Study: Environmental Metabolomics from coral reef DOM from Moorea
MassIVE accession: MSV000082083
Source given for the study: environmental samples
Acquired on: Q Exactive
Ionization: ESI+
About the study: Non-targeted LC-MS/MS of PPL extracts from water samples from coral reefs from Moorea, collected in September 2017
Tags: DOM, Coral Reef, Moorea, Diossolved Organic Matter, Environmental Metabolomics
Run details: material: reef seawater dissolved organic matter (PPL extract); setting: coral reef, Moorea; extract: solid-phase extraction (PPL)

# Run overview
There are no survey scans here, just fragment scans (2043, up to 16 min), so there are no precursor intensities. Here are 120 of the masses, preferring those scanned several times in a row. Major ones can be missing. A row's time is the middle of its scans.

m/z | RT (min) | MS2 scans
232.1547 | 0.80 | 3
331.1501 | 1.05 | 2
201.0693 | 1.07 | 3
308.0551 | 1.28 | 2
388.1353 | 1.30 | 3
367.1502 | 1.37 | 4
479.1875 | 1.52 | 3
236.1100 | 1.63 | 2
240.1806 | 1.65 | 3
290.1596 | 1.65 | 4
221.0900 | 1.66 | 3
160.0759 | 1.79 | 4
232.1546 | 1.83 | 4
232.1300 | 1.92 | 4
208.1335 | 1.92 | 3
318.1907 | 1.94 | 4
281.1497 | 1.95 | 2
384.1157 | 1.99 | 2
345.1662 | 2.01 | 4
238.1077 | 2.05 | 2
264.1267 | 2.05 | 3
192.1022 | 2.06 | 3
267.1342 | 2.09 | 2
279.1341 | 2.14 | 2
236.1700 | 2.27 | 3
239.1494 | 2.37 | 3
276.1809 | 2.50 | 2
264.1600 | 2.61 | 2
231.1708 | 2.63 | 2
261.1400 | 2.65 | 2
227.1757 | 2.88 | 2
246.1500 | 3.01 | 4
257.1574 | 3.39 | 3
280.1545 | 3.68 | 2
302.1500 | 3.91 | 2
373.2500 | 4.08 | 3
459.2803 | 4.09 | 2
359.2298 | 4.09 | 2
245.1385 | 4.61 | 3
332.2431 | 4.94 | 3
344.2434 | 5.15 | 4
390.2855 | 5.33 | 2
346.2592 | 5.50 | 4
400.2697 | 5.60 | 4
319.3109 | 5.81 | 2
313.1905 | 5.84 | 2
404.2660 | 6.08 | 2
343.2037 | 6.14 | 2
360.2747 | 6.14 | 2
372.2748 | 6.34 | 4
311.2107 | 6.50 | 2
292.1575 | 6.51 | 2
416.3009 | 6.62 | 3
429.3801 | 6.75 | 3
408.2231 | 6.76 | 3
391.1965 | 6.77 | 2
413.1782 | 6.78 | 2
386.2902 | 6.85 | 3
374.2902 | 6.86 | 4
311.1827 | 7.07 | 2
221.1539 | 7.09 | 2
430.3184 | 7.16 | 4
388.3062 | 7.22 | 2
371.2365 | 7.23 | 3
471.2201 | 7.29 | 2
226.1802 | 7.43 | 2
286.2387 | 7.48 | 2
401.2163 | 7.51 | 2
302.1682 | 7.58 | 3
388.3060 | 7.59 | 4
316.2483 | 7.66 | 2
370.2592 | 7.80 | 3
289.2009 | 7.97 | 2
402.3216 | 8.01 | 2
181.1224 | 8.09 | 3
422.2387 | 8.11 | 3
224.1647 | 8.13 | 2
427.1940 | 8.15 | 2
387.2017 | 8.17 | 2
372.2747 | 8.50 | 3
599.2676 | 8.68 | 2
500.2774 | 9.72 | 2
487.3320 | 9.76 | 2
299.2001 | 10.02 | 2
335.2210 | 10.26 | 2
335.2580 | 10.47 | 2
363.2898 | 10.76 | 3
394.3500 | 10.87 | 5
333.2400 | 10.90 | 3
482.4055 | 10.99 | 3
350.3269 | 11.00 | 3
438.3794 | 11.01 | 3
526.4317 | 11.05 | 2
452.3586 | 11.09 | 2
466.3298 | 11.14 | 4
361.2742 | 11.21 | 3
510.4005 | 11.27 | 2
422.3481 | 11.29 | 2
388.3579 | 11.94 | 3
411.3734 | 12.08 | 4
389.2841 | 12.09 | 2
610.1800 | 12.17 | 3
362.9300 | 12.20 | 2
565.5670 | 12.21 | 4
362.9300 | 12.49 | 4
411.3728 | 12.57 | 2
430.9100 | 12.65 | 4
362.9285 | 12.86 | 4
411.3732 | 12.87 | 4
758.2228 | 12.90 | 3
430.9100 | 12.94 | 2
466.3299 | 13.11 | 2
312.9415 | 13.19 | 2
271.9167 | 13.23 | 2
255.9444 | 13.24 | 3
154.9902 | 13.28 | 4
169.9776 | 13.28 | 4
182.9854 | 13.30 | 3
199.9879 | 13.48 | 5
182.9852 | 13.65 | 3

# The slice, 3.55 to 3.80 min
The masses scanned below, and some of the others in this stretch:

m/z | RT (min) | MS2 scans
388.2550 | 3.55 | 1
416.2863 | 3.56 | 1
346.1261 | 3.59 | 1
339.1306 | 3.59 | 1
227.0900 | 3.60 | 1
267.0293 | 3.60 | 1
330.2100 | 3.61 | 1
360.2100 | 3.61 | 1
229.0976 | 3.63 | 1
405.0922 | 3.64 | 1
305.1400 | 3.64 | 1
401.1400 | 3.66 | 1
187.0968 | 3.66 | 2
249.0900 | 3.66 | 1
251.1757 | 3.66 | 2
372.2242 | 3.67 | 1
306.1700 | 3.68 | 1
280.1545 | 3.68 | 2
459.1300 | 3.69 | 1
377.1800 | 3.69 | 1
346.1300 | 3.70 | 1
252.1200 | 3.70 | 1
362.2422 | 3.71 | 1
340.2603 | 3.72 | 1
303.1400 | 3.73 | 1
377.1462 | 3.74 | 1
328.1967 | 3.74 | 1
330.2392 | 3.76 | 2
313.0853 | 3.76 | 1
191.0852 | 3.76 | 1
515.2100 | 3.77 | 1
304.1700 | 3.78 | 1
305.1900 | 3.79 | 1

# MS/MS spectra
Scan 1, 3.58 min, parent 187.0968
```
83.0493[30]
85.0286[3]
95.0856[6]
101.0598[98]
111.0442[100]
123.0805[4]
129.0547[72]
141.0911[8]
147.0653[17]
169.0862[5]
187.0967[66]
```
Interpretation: C9H15O4+; most likely C9H14O4 as [M+H]+. No structure assigned. (p = 0.72).
Possible structures for C9H14O4 [M+H]+ (probability):
  2-methyl-1,4-dioxecane-5,10-dione, CC1COC(=O)CCCCC(=O)O1 (17%)
  6-oxo-6-prop-2-enoxyhexanoic acid, C=CCOC(=O)CCCCC(=O)O (6%)
  2-ethyl-1,3-dioxonane-4,9-dione, CCC1OC(=O)CCCCC(=O)O1 (4%)
  1,5-dioxacycloundecane-6,11-dione, O=C1CCCCC(=O)OCCCO1 (3%)
  other (70%)
Peak formulas, by exact mass:
  187.0967 C9H15O4+ (precursor)
  169.0862 C9H13O3+ (H2O lost)
  147.0653 C6H11O4+ (C3H4 lost)
  141.0911 C8H13O2+ (CH2O2 lost)
  129.0547 C6H9O3+ (C3H6O lost)
  111.0442 C6H7O2+ (C3H8O2 lost)
  101.0598 C5H9O2+ (C4H6O2 lost)
  95.0856 C7H11+ (C2H4O4 lost)
  83.0493 C5H7O+

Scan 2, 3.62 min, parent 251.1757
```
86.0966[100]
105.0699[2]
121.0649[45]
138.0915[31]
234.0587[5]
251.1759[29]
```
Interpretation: C14H23N2O2+; most likely C14H22N2O2 as [M+H]+. No structure assigned. (p = 0.99).
Peak formulas, by exact mass:
  251.1759 C14H23N2O2+ (precursor)
  138.0915 C8H12NO+
  121.0649 C8H9O+
  86.0966 C5H12N+

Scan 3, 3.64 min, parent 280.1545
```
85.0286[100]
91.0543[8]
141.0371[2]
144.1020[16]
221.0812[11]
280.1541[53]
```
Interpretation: Composition C15H22NO4+; not identified further. (p = 1.00).
Peak formulas, by exact mass:
  280.1541 C15H22NO4+ (precursor)
  221.0812 C12H13O4+ (C3H9N lost)
  144.1020 C7H14NO2+
  91.0543 C7H7+
  85.0286 C4H5O2+

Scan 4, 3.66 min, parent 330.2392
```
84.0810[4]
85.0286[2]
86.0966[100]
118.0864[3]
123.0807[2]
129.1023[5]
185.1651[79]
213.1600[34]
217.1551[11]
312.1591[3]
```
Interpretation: [M+H]+ of C16H31N3O4; a weak lead is Ile-Val-Val, CCC(C)C(N)C(=O)NC(C(=O)NC(C(=O)O)C(C)C)C(C)C or something close to it. (p = 0.52).
Possible structures for C16H31N3O4 [M+H]+ (probability):
  Ile-Val-Val, CCC(C)C(N)C(=O)NC(C(=O)NC(C(=O)O)C(C)C)C(C)C (22%)
  Leu-Val-Val, CC(C)CC(N)C(=O)NC(C(=O)NC(C(=O)O)C(C)C)C(C)C (19%)
  Val-Leu-Val, CC(C)CC(NC(=O)C(N)C(C)C)C(=O)NC(C(=O)O)C(C)C (3%)
  other (56%)
Peak formulas, by exact mass:
  217.1551 C10H21N2O3+
  213.1600 C11H21N2O2+
  185.1651 C10H21N2O+
  129.1023 C6H13N2O+
  86.0966 C5H12N+
  84.0810 C5H10N+

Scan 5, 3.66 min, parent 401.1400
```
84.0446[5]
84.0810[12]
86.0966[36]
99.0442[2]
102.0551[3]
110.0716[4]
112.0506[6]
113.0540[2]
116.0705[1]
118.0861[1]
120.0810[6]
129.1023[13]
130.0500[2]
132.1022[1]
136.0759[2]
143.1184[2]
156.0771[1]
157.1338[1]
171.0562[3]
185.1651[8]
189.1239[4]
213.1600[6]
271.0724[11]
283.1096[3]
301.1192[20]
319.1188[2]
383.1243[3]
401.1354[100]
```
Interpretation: Fragments with one fitting formula: 143.1184 C7H15N2O+, 136.0759 C8H10NO+, 129.1023 C6H13N2O+, 120.0810 C8H10N+, 112.0506 C4H6N3O+, 102.0551 C4H8NO2+, 99.0442 C5H7O2+, 86.0966 C5H12N+, 84.0810 C5H10N+, 84.0446 C4H6NO+. Possible markers: 120.0810 (phenylalanine immonium), 86.0966 (leucine or isoleucine immonium), 84.0810 (lysine or pipecolate immonium).

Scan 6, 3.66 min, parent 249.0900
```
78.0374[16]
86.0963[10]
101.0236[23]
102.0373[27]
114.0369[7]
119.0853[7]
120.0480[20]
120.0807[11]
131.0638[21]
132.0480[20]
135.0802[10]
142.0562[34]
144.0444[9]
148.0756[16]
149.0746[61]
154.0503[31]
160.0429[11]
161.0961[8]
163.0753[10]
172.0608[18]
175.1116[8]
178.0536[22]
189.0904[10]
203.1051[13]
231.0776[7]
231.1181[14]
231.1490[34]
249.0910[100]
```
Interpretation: C9H17N2O4S+; most likely C9H16N2O4S as [M+H]+. No structure assigned. (p = 0.77).
Peak formulas, by exact mass:
  249.0910 C9H17N2O4S+ (precursor)
  178.0536 C6H12NO3S+ (C3H5NO lost)
  172.0608 C7H10NO4+ (C2H7NS lost)
  160.0429 C6H10NO2S+ (C3H7NO2 lost)
  154.0503 C7H8NO3+
  149.0746 C5H13N2OS+
  148.0756 C9H10NO+
  144.0444 C9H6NO+
  135.0802 C9H11O+
  132.0480 C5H10NOS+
  131.0638 C5H11N2S+
  120.0807 C8H10N+
  120.0480 C4H10NOS+
  119.0853 C9H11+
  114.0369 C5H8NS+
  102.0373 C4H8NS+
  101.0236 C4H5O3+
  86.0963 C5H12N+
  78.0374 C2H8NS+

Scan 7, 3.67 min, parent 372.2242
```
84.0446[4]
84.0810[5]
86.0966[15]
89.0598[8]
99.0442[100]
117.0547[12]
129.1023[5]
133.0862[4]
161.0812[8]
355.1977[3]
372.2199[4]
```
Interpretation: C15H34NO9+; most likely C15H30O9 as [M+NH4]+. No structure assigned. (p = 0.94).
Possible structures for C15H30O9 [M+NH4]+ (probability):
  O=C(O)CCOCCOCCOCCOCCOCCOCCO (21%)
  O=C(CCOCCOCCO)OCCOCCOCCOCCO (in silico) (5%)
  O=C(CCOCCOCCOCCO)OCCOCCOCCO (in silico) (3%)
  O=C(CCOCCOCCOCCOCCO)OCCOCCO (in silico) (3%)
  other (68%)
Peak formulas, by exact mass:
  372.2199 C15H34NO9+ (precursor)
  161.0812 C7H13O4+
  117.0547 C5H9O3+
  99.0442 C5H7O2+
  89.0598 C4H9O2+

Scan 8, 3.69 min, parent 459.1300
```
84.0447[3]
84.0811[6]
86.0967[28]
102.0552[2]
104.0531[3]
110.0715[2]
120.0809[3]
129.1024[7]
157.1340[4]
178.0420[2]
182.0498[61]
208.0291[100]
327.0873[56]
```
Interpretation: C16H23N6O8S+; most likely C16H22N6O8S as [M+H]+. No structure assigned. (p = 0.91).
Possible structures for C16H22N6O8S [M+H]+ (probability):
  CSc1nc(NC(=O)NC(C(=O)O)C(C)O)c2ncn(C3OC(CO)C(O)C3O)c2n1 (44%)
  CSc1nc(N(C(N)=O)C(C(=O)O)C(C)O)c2ncn(C3OC(CO)C(O)C3O)c2n1 (4%)
  other (52%)
Peak formulas, by exact mass:
  327.0873 C11H15N6O4S+
  208.0291 C7H6N5OS+
  182.0498 C6H8N5S+
  129.1024 C6H13N2O+
  86.0967 C5H12N+
  84.0811 C5H10N+

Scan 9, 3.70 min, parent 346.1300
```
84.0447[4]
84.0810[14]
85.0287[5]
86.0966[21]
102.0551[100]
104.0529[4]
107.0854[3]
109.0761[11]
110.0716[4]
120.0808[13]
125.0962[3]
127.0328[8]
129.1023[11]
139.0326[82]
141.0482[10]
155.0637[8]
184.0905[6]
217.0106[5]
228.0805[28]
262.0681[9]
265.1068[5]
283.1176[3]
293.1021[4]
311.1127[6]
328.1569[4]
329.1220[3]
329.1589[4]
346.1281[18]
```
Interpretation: Fragments with one fitting formula: 129.1023 C6H13N2O+, 120.0808 C8H10N+, 109.0761 C6H9N2+, 102.0551 C4H8NO2+, 86.0966 C5H12N+, 85.0287 C4H5O2+, 84.0810 C5H10N+. Possible markers: 86.0966 (leucine or isoleucine immonium).

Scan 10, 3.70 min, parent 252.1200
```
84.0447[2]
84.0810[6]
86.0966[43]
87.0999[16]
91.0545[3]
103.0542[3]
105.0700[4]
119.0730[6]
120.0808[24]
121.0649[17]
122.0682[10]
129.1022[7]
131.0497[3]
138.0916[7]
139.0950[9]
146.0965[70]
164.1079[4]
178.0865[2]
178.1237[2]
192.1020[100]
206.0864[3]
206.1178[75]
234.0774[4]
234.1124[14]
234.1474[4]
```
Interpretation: Fragments with one fitting formula: 138.0916 C8H12NO+, 86.0966 C5H12N+, 84.0810 C5H10N+. Possible markers: 86.0966 (leucine or isoleucine immonium).

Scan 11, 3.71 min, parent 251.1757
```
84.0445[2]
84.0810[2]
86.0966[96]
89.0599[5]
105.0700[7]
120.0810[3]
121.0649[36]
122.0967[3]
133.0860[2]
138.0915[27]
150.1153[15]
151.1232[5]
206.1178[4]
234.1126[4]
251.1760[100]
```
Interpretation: C14H23N2O2+; most likely C14H22N2O2 as [M+H]+. No structure assigned. (p = 0.95).
Peak formulas, by exact mass:
  251.1760 C14H23N2O2+ (precursor)
  206.1178 C12H16NO2+ (C2H7N lost)
  151.1232 C9H15N2+
  150.1153 C9H14N2+•
  138.0915 C8H12NO+
  121.0649 C8H9O+
  105.0700 C8H9+
  86.0966 C5H12N+

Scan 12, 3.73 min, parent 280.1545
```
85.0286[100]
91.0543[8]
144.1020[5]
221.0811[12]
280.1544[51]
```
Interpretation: Composition C15H22NO4+; not identified further. (p = 1.00).
Peak formulas, by exact mass:
  280.1544 C15H22NO4+ (precursor)
  221.0811 C12H13O4+ (C3H9N lost)
  144.1020 C7H14NO2+
  91.0543 C7H7+
  85.0286 C4H5O2+

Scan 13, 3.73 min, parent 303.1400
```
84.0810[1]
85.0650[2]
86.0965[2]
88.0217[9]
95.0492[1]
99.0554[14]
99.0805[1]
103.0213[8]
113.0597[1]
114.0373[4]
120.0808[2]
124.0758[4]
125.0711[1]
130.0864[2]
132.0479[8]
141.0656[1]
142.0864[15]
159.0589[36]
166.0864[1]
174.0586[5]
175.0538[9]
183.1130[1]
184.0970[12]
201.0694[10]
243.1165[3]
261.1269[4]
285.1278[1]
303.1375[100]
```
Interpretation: C13H23N2O4S+; most likely C13H22N2O4S as [M+H]+. No structure assigned. (p = 0.77).
Peak formulas, by exact mass:
  303.1375 C13H23N2O4S+ (precursor)
  261.1269 C11H21N2O3S+ (C2H2O lost)
  243.1165 C11H19N2O2S+ (C2H4O2 lost)
  201.0694 C8H13N2O2S+
  184.0970 C9H14NO3+
  175.0538 C6H11N2O2S+
  174.0586 C7H12NO2S+
  166.0864 C9H12NO2+
  159.0589 C6H11N2OS+
  142.0864 C7H12NO2+
  132.0479 C5H10NOS+
  130.0864 C6H12NO2+
  124.0758 C7H10NO+
  120.0808 C8H10N+
  114.0373 C5H8NS+
  103.0213 C4H7OS+
  99.0554 C4H7N2O+
  88.0217 C3H6NS+
  86.0965 C5H12N+
  85.0650 C5H9O+

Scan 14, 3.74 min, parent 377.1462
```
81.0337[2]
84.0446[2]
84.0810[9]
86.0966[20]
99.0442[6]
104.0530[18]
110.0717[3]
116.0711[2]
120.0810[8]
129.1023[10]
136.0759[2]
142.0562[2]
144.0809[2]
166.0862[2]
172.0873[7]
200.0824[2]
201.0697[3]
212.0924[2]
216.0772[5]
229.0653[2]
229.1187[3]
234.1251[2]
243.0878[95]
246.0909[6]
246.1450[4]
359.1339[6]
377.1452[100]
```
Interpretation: [M+H]+ of C17H20N4O6; best candidate, uncertain: Riboflavin, Cc1cc2nc3c(=O)[nH]c(=O)nc-3n(CC(O)C(O)C(O)CO)c2cc1C. (p = 0.63).
Possible structures for C17H20N4O6 [M+H]+ (probability):
  Riboflavin, Cc1cc2nc3c(=O)[nH]c(=O)nc-3n(CC(O)C(O)C(O)CO)c2cc1C (63%)
  Cc1cccc2c1nc1c(=O)n(C)c(=O)nc-1n2CC(O)C(O)C(O)CO (9%)
  Cc1cc2nc(-c3nnco3)c(=O)n(CC(O)C(O)C(O)CO)c2cc1C (9%)
  Cc1cc2nc3[nH]c(=O)n(CC(O)C(O)C(O)CO)c(=O)c3nc2cc1C (9%)
  other (10%)
Peak formulas, by exact mass:
  377.1452 C17H21N4O6+ (precursor)
  359.1339 C17H19N4O5+ (H2O lost)
  243.0878 C12H11N4O2+
  216.0772 C11H10N3O2+
  172.0873 C10H10N3+
  129.1023 C6H13N2O+
  120.0810 C8H10N+
  99.0442 C5H7O2+
  86.0966 C5H12N+
  84.0810 C5H10N+

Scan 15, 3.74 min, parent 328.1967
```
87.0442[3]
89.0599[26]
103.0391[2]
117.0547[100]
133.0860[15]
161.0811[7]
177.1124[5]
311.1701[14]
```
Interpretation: Likely COC(=O)COCCOCCOCCOCCOCCO (C13H26O8, [M+NH4]+). (p = 0.73).
Possible structures for C13H26O8 [M+NH4]+ (probability):
  COC(=O)COCCOCCOCCOCCOCCO (73%)
  other (27%)
Peak formulas, by exact mass:
  311.1701 C13H27O8+ (NH3 lost)
  177.1124 C8H17O4+ (*CCOCCOCCOCCO)
  161.0811 C7H13O4+
  133.0860 C6H13O3+ (*CCOCCOCCO)
  117.0547 C5H9O3+
  89.0599 C4H9O2+ (*CCOCCO)

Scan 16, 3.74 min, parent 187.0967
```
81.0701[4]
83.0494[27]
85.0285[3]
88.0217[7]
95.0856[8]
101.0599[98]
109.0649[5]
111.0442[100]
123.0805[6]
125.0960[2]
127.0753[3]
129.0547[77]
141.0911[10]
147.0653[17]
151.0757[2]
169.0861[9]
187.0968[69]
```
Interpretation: C9H15O4+; most likely C9H14O4 as [M+H]+. No structure assigned. (p = 0.72).
Possible structures for C9H14O4 [M+H]+ (probability):
  2-methyl-1,4-dioxecane-5,10-dione, CC1COC(=O)CCCCC(=O)O1 (17%)
  6-oxo-6-prop-2-enoxyhexanoic acid, C=CCOC(=O)CCCCC(=O)O (6%)
  2-ethyl-1,3-dioxonane-4,9-dione, CCC1OC(=O)CCCCC(=O)O1 (4%)
  1,5-dioxacycloundecane-6,11-dione, O=C1CCCCC(=O)OCCCO1 (3%)
  other (70%)
Peak formulas, by exact mass:
  187.0968 C9H15O4+ (precursor)
  169.0861 C9H13O3+ (H2O lost)
  147.0653 C6H11O4+ (C3H4 lost)
  141.0911 C8H13O2+ (CH2O2 lost)
  129.0547 C6H9O3+ (C3H6O lost)
  123.0805 C8H11O+ (CH2O2 + H2O lost)
  111.0442 C6H7O2+ (C3H8O2 lost)
  109.0649 C7H9O+ (C2H6O3 lost)
  101.0599 C5H9O2+ (C4H6O2 lost)
  95.0856 C7H11+ (C2H4O4 lost)
  83.0494 C5H7O+

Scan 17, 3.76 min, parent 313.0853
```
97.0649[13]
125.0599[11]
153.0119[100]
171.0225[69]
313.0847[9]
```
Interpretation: Formula candidates: C13H17N2O5S+, score 0.85. Top candidate: [M+H]+ of C13H16N2O5S. Under C13H17N2O5S+: fragments: 171.0225 C6H7N2O2S+, 153.0119 C6H5N2OS+, 125.0599 C7H9O2+, 97.0649 C6H9O+.

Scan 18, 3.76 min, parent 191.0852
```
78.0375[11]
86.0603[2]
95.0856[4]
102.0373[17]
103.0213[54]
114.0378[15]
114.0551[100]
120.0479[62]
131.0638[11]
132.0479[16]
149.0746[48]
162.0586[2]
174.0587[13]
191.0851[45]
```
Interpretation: Composition C7H15N2O2S+; not identified further. (p = 1.00).
Peak formulas, by exact mass:
  191.0851 C7H15N2O2S+ (precursor)
  174.0587 C7H12NO2S+ (NH3 lost)
  149.0746 C5H13N2OS+ (C2H2O lost)
  132.0479 C5H10NOS+ (C2H5NO lost)
  131.0638 C5H11N2S+ (C2H4O2 lost)
  120.0479 C4H10NOS+ (C3H5NO lost)
  114.0551 C5H8NO2+ (C2H7NS lost)
  114.0378 C5H8NS+ (C2H7NO2 lost)
  103.0213 C4H7OS+ (C3H8N2O lost)
  102.0373 C4H8NS+ (C3H7NO2 lost)
  95.0856 C7H11+ (H4N2O2S lost)
  78.0375 C2H8NS+

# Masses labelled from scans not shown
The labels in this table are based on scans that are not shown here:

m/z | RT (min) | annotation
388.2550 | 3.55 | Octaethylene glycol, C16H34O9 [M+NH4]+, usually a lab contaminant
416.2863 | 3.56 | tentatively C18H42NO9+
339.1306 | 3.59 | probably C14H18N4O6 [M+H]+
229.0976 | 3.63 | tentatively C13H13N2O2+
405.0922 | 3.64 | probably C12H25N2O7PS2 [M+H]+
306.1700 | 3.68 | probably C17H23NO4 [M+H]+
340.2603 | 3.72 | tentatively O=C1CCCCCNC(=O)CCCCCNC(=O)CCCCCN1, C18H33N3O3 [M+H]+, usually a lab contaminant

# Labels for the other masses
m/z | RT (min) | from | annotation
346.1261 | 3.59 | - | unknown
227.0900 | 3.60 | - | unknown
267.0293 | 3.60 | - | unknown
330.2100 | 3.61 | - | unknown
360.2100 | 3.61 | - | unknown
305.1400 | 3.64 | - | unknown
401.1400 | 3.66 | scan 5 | unknown
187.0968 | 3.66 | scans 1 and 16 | probably C9H14O4 [M+H]+
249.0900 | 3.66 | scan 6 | probably C9H16N2O4S [M+H]+
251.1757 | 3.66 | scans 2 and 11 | probably C14H22N2O2 [M+H]+
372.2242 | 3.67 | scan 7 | probably C15H30O9 [M+NH4]+
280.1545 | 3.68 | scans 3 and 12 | C15H22NO4+
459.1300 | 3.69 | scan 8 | probably C16H22N6O8S [M+H]+
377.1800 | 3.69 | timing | probably [M+Na]+ of the molecule that gives 372.2242 (C15H30O9)
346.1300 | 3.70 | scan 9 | unknown
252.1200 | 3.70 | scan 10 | unknown
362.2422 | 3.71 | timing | probably [M+Na]+ of the molecule that gives 340.2603 (tentatively O=C1CCCCCNC(=O)CCCCCNC(=O)CCCCCN1), usually a lab contaminant
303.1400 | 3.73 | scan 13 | probably C13H22N2O4S [M+H]+
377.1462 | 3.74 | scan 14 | tentatively Riboflavin, C17H20N4O6 [M+H]+
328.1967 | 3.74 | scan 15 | likely COC(=O)COCCOCCOCCOCCOCCO, C13H26O8 [M+NH4]+, usually a lab contaminant
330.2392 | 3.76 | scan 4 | tentatively Ile-Val-Val or an isomer, C16H31N3O4 [M+H]+
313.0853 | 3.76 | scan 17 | unknown
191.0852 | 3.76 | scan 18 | C7H15N2O2S+
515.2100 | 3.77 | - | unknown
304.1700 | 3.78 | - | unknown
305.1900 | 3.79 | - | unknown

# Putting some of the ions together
- At 3.67 min, 2 masses probably come from one molecule, C15H30O9: 372.2242 [M+NH4]+ and 377.1800 [M+Na]+.
- At 3.72 min, 2 masses probably come from one molecule, tentatively O=C1CCCCCNC(=O)CCCCCNC(=O)CCCCCN1 (C18H33N3O3), usually a lab contaminant: 340.2603 [M+H]+ and 362.2422 [M+Na]+.